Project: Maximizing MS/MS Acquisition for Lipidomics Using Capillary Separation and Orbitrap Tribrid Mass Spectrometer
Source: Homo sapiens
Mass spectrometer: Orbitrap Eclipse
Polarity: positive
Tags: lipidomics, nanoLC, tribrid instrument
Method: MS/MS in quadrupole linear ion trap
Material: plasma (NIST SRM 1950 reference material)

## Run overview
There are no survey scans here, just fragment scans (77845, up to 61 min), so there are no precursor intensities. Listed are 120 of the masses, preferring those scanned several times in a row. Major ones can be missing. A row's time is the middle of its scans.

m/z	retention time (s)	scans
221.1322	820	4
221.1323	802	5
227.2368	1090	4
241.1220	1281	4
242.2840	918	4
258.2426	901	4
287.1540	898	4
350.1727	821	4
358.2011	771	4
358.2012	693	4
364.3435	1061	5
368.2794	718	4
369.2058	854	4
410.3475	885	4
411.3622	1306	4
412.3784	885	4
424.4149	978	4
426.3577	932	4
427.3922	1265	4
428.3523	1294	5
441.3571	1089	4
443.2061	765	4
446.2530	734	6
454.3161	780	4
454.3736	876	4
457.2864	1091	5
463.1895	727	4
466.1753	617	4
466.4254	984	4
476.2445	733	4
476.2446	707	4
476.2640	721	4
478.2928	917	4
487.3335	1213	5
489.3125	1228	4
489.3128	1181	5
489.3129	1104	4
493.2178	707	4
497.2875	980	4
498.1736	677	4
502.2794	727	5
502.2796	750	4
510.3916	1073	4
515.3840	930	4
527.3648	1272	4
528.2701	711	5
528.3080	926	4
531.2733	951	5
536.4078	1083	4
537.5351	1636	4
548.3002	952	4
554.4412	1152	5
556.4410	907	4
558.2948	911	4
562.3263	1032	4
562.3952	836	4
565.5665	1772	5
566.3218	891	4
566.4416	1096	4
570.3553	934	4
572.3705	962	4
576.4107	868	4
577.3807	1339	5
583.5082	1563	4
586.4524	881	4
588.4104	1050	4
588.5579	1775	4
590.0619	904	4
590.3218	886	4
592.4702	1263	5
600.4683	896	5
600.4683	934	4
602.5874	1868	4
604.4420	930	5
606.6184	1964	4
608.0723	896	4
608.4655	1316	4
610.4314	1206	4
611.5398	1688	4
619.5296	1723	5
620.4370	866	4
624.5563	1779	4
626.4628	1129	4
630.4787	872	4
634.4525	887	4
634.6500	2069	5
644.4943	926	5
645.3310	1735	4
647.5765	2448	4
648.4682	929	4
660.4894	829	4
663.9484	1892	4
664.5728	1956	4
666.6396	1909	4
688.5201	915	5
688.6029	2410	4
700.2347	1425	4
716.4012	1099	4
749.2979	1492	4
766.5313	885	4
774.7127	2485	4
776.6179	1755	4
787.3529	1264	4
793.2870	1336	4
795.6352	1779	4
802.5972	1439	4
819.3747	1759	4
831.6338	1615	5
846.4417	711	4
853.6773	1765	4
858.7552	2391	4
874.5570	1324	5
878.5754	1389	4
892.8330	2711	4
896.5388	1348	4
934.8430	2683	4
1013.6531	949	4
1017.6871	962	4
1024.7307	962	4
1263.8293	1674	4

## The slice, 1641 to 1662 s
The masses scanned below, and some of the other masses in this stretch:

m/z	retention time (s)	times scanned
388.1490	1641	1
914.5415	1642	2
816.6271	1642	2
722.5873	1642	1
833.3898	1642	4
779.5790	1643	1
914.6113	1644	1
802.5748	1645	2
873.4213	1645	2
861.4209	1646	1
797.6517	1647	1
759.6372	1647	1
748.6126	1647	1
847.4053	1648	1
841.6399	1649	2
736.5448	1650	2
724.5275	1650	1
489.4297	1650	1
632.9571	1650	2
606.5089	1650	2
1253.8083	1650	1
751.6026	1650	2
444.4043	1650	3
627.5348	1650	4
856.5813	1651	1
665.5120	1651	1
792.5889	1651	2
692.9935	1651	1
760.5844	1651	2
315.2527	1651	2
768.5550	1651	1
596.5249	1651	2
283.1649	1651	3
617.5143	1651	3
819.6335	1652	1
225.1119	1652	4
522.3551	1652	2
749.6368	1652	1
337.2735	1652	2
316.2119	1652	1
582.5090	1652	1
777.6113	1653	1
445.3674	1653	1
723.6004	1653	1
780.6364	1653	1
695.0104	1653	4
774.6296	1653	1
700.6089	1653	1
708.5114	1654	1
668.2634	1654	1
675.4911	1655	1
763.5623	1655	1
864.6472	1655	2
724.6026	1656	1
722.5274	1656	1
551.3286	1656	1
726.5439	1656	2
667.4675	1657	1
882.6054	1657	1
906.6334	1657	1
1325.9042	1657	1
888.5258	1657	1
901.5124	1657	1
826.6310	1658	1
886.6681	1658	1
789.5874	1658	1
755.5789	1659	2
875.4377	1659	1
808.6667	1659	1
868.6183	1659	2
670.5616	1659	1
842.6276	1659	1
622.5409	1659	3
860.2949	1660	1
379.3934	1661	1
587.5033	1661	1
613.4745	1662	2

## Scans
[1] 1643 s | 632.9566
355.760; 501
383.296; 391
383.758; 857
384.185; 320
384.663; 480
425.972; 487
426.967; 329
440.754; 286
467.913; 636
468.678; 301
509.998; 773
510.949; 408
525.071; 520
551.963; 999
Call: Reads as inorganic or metal-containing ion.

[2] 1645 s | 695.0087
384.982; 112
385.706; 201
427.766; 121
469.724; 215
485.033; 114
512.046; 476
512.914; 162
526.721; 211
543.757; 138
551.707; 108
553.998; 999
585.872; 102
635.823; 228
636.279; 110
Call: Reads as inorganic or metal-containing ion.

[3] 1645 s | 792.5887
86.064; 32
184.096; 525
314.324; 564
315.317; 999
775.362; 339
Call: Ion formula probably C46H83NO7P+. Likely class: Glycerophospholipids. This scan alone may not settle the call.
Peaks:
- 184.096 C9H14NO3+

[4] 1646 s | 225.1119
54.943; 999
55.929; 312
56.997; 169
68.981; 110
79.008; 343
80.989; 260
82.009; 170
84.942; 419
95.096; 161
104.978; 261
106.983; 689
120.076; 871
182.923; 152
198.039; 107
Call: Composition C12H17O4+; not identified further. This scan alone may not settle the call. Some main peaks are unassigned, so the spectrum may be mixed.

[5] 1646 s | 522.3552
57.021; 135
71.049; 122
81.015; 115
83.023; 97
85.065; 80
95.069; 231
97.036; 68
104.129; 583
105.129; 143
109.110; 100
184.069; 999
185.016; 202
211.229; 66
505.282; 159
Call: Ion formula probably C26H53NO7P+.

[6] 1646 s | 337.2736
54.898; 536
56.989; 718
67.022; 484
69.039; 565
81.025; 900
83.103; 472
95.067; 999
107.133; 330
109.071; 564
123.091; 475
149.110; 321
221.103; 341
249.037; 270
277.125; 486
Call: Not annotated.

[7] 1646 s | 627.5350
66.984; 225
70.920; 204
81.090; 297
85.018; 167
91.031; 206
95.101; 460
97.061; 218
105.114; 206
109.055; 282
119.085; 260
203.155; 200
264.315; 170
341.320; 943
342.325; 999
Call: Ion formula probably C41H71O4+. Some main peaks are unassigned, so the spectrum may be mixed.

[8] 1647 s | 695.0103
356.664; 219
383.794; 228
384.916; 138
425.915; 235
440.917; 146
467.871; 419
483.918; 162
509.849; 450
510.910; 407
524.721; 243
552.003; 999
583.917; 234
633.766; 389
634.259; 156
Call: Reads as inorganic or metal-containing ion.

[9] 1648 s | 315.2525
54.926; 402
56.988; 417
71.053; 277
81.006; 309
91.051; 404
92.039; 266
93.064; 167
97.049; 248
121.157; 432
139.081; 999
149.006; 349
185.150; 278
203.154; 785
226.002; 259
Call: Ion formula probably C18H35O4+. This scan alone may not settle the call. Some main peaks are unassigned, so the spectrum may be mixed.

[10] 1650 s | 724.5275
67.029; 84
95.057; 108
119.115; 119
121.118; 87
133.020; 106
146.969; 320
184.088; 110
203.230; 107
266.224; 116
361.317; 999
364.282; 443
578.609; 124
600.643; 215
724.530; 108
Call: Not annotated.

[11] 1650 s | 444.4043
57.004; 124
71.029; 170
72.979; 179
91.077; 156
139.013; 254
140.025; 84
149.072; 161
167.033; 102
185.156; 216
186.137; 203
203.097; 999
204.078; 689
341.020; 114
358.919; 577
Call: Ion formula probably C26H54NO4+. This scan alone may not settle the call. Some main peaks are unassigned, so the spectrum may be mixed.

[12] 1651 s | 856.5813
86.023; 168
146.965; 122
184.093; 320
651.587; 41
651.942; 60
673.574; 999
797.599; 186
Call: Likely the lipid PC 40:6 (C48H84NO8P, [M+Na]+). Another ion of the same compound would help confirm this.
Peaks:
- 184.093 C7H15NNaO3+
- 86.023 C3H4NO2+

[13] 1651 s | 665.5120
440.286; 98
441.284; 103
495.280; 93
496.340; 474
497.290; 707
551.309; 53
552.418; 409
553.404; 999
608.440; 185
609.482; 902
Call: Composition C41H70NaO5+; not identified further. Another ion of the same compound would help confirm this. Some main peaks are unassigned, so the spectrum may be mixed.

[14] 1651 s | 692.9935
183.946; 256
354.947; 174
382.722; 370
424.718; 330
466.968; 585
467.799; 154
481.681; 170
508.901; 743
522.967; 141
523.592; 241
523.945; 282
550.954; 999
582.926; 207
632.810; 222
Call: Reads as inorganic or metal-containing ion.

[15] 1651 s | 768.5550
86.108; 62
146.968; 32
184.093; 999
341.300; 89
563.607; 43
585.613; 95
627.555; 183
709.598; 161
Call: Ion formula probably C43H79NO8P+.

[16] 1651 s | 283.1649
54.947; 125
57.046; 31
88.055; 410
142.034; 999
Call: Ion formula probably C14H23N2O4+. This scan alone may not settle the call. Some main peaks are unassigned, so the spectrum may be mixed.

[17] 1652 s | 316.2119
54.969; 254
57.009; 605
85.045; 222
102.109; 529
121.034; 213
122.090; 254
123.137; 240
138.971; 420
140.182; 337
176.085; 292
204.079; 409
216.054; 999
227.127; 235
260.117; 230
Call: Ion formula probably C16H30NO5+. Some main peaks are unassigned, so the spectrum may be mixed.

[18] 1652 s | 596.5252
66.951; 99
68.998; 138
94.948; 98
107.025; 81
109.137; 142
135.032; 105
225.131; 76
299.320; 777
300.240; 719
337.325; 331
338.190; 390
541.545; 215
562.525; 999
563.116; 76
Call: Ion formula probably C36H70NO5+. This scan alone may not settle the call. Some main peaks are unassigned, so the spectrum may be mixed.

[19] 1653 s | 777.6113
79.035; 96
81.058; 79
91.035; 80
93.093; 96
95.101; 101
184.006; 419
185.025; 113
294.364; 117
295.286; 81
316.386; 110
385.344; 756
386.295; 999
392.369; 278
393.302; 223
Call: Likely the lipid PE 37:1 (C42H82NO8P, [M+NH4]+).
Peaks:
- 385.344 C27H45O+

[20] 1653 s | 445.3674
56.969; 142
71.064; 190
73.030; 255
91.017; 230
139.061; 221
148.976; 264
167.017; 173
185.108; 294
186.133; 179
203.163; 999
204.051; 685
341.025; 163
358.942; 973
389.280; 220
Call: Unknown.

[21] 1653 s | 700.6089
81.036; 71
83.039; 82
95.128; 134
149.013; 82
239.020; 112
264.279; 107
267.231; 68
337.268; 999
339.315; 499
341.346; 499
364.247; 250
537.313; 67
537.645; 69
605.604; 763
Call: Ion formula probably C41H82NO7+. This scan alone may not settle the call.

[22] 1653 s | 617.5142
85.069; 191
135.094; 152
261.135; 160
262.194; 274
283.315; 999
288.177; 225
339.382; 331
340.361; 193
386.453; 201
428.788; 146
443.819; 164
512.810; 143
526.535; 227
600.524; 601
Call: Ion formula probably C39H69O5+. Some main peaks are unassigned, so the spectrum may be mixed.

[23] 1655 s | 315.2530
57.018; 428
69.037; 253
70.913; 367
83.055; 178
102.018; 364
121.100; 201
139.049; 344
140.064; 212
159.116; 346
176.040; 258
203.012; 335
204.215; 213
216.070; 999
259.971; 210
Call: Ion formula probably C18H35O4+. Some main peaks are unassigned, so the spectrum may be mixed.

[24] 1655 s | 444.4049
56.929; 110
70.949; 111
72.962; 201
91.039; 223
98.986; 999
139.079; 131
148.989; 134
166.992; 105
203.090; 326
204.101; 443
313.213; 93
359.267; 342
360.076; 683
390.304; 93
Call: Composition C26H54NO4+; not identified further. This scan alone may not settle the call. Some main peaks are unassigned, so the spectrum may be mixed.

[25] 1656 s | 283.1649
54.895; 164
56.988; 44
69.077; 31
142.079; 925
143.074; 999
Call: Ion formula probably C14H23N2O4+. This scan alone may not settle the call.

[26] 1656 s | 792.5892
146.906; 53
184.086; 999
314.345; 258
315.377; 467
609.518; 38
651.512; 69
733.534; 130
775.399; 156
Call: Ion formula probably C46H83NO7P+. This scan alone may not settle the call.

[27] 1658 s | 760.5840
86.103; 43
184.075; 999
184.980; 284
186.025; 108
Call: Lipid PC 34:1 (C42H82NO8P, [M+H]+); chains and positions are not fixed.
Peaks:
- 184.075 C12H10NO+

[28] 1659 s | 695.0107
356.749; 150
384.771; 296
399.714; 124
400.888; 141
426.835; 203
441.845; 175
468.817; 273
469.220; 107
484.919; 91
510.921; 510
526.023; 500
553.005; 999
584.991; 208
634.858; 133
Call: Reads as inorganic or metal-containing ion.

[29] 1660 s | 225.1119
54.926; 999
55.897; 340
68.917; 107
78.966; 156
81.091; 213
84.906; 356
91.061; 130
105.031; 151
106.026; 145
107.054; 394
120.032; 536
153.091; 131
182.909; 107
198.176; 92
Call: Composition C12H17O4+; not identified further. This scan alone may not settle the call. Some main peaks are unassigned, so the spectrum may be mixed.

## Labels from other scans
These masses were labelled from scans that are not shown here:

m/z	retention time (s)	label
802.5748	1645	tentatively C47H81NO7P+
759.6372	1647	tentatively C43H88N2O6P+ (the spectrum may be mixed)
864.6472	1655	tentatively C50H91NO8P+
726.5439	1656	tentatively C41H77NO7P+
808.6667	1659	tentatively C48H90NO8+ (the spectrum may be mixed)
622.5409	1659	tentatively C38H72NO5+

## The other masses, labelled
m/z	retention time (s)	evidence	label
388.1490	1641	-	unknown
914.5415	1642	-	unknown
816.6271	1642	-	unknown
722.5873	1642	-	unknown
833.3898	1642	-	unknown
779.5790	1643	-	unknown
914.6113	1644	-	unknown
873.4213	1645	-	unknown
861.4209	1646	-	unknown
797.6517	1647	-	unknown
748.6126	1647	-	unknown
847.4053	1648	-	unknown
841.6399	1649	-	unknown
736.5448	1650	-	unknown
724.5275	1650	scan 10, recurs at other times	unknown (perhaps background, or a peak's tail)
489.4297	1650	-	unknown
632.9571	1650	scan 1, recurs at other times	probably an inorganic or metal-containing ion (perhaps background, or a peak's tail)
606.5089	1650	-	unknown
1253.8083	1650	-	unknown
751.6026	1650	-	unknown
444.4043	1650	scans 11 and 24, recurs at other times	tentatively C26H54NO4+ (the spectrum may be mixed) (perhaps background, or a peak's tail)
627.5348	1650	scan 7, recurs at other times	tentatively C41H71O4+ (the spectrum may be mixed) (perhaps background, or a peak's tail)
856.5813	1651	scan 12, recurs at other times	likely PC 40:6, C48H84NO8P [M+Na]+ (perhaps background, or a peak's tail)
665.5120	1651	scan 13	probably C41H70NaO5+ (the spectrum may be mixed)
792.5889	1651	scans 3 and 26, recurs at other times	tentatively C46H83NO7P+ (perhaps background, or a peak's tail)
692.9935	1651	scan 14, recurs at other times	probably an inorganic or metal-containing ion (perhaps background, or a peak's tail)
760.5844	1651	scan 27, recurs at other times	PC 34:1, C42H82NO8P [M+H]+ (perhaps background, or a peak's tail)
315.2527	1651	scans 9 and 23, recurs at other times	tentatively C18H35O4+ (the spectrum may be mixed) (perhaps background, or a peak's tail)
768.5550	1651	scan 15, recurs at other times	tentatively C43H79NO8P+ (perhaps background, or a peak's tail)
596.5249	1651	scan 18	tentatively C36H70NO5+ (the spectrum may be mixed)
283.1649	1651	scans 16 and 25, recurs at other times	tentatively C14H23N2O4+ (the spectrum may be mixed) (perhaps background, or a peak's tail)
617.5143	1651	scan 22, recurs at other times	tentatively C39H69O5+ (the spectrum may be mixed) (perhaps background, or a peak's tail)
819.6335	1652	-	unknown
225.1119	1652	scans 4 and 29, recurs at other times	probably C12H17O4+ (the spectrum may be mixed) (perhaps background, or a peak's tail)
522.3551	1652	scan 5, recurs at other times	tentatively C26H53NO7P+ (perhaps background, or a peak's tail)
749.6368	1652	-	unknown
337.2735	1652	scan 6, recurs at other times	unknown (perhaps background, or a peak's tail)
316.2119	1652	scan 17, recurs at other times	tentatively C16H30NO5+ (the spectrum may be mixed) (perhaps background, or a peak's tail)
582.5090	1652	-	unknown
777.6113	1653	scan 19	likely PE 37:1, C42H82NO8P [M+NH4]+
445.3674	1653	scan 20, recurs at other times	unknown (perhaps background, or a peak's tail)
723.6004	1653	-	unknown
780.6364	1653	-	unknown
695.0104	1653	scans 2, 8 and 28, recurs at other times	probably an inorganic or metal-containing ion (perhaps background, or a peak's tail)
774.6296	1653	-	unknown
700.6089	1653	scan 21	tentatively C41H82NO7+
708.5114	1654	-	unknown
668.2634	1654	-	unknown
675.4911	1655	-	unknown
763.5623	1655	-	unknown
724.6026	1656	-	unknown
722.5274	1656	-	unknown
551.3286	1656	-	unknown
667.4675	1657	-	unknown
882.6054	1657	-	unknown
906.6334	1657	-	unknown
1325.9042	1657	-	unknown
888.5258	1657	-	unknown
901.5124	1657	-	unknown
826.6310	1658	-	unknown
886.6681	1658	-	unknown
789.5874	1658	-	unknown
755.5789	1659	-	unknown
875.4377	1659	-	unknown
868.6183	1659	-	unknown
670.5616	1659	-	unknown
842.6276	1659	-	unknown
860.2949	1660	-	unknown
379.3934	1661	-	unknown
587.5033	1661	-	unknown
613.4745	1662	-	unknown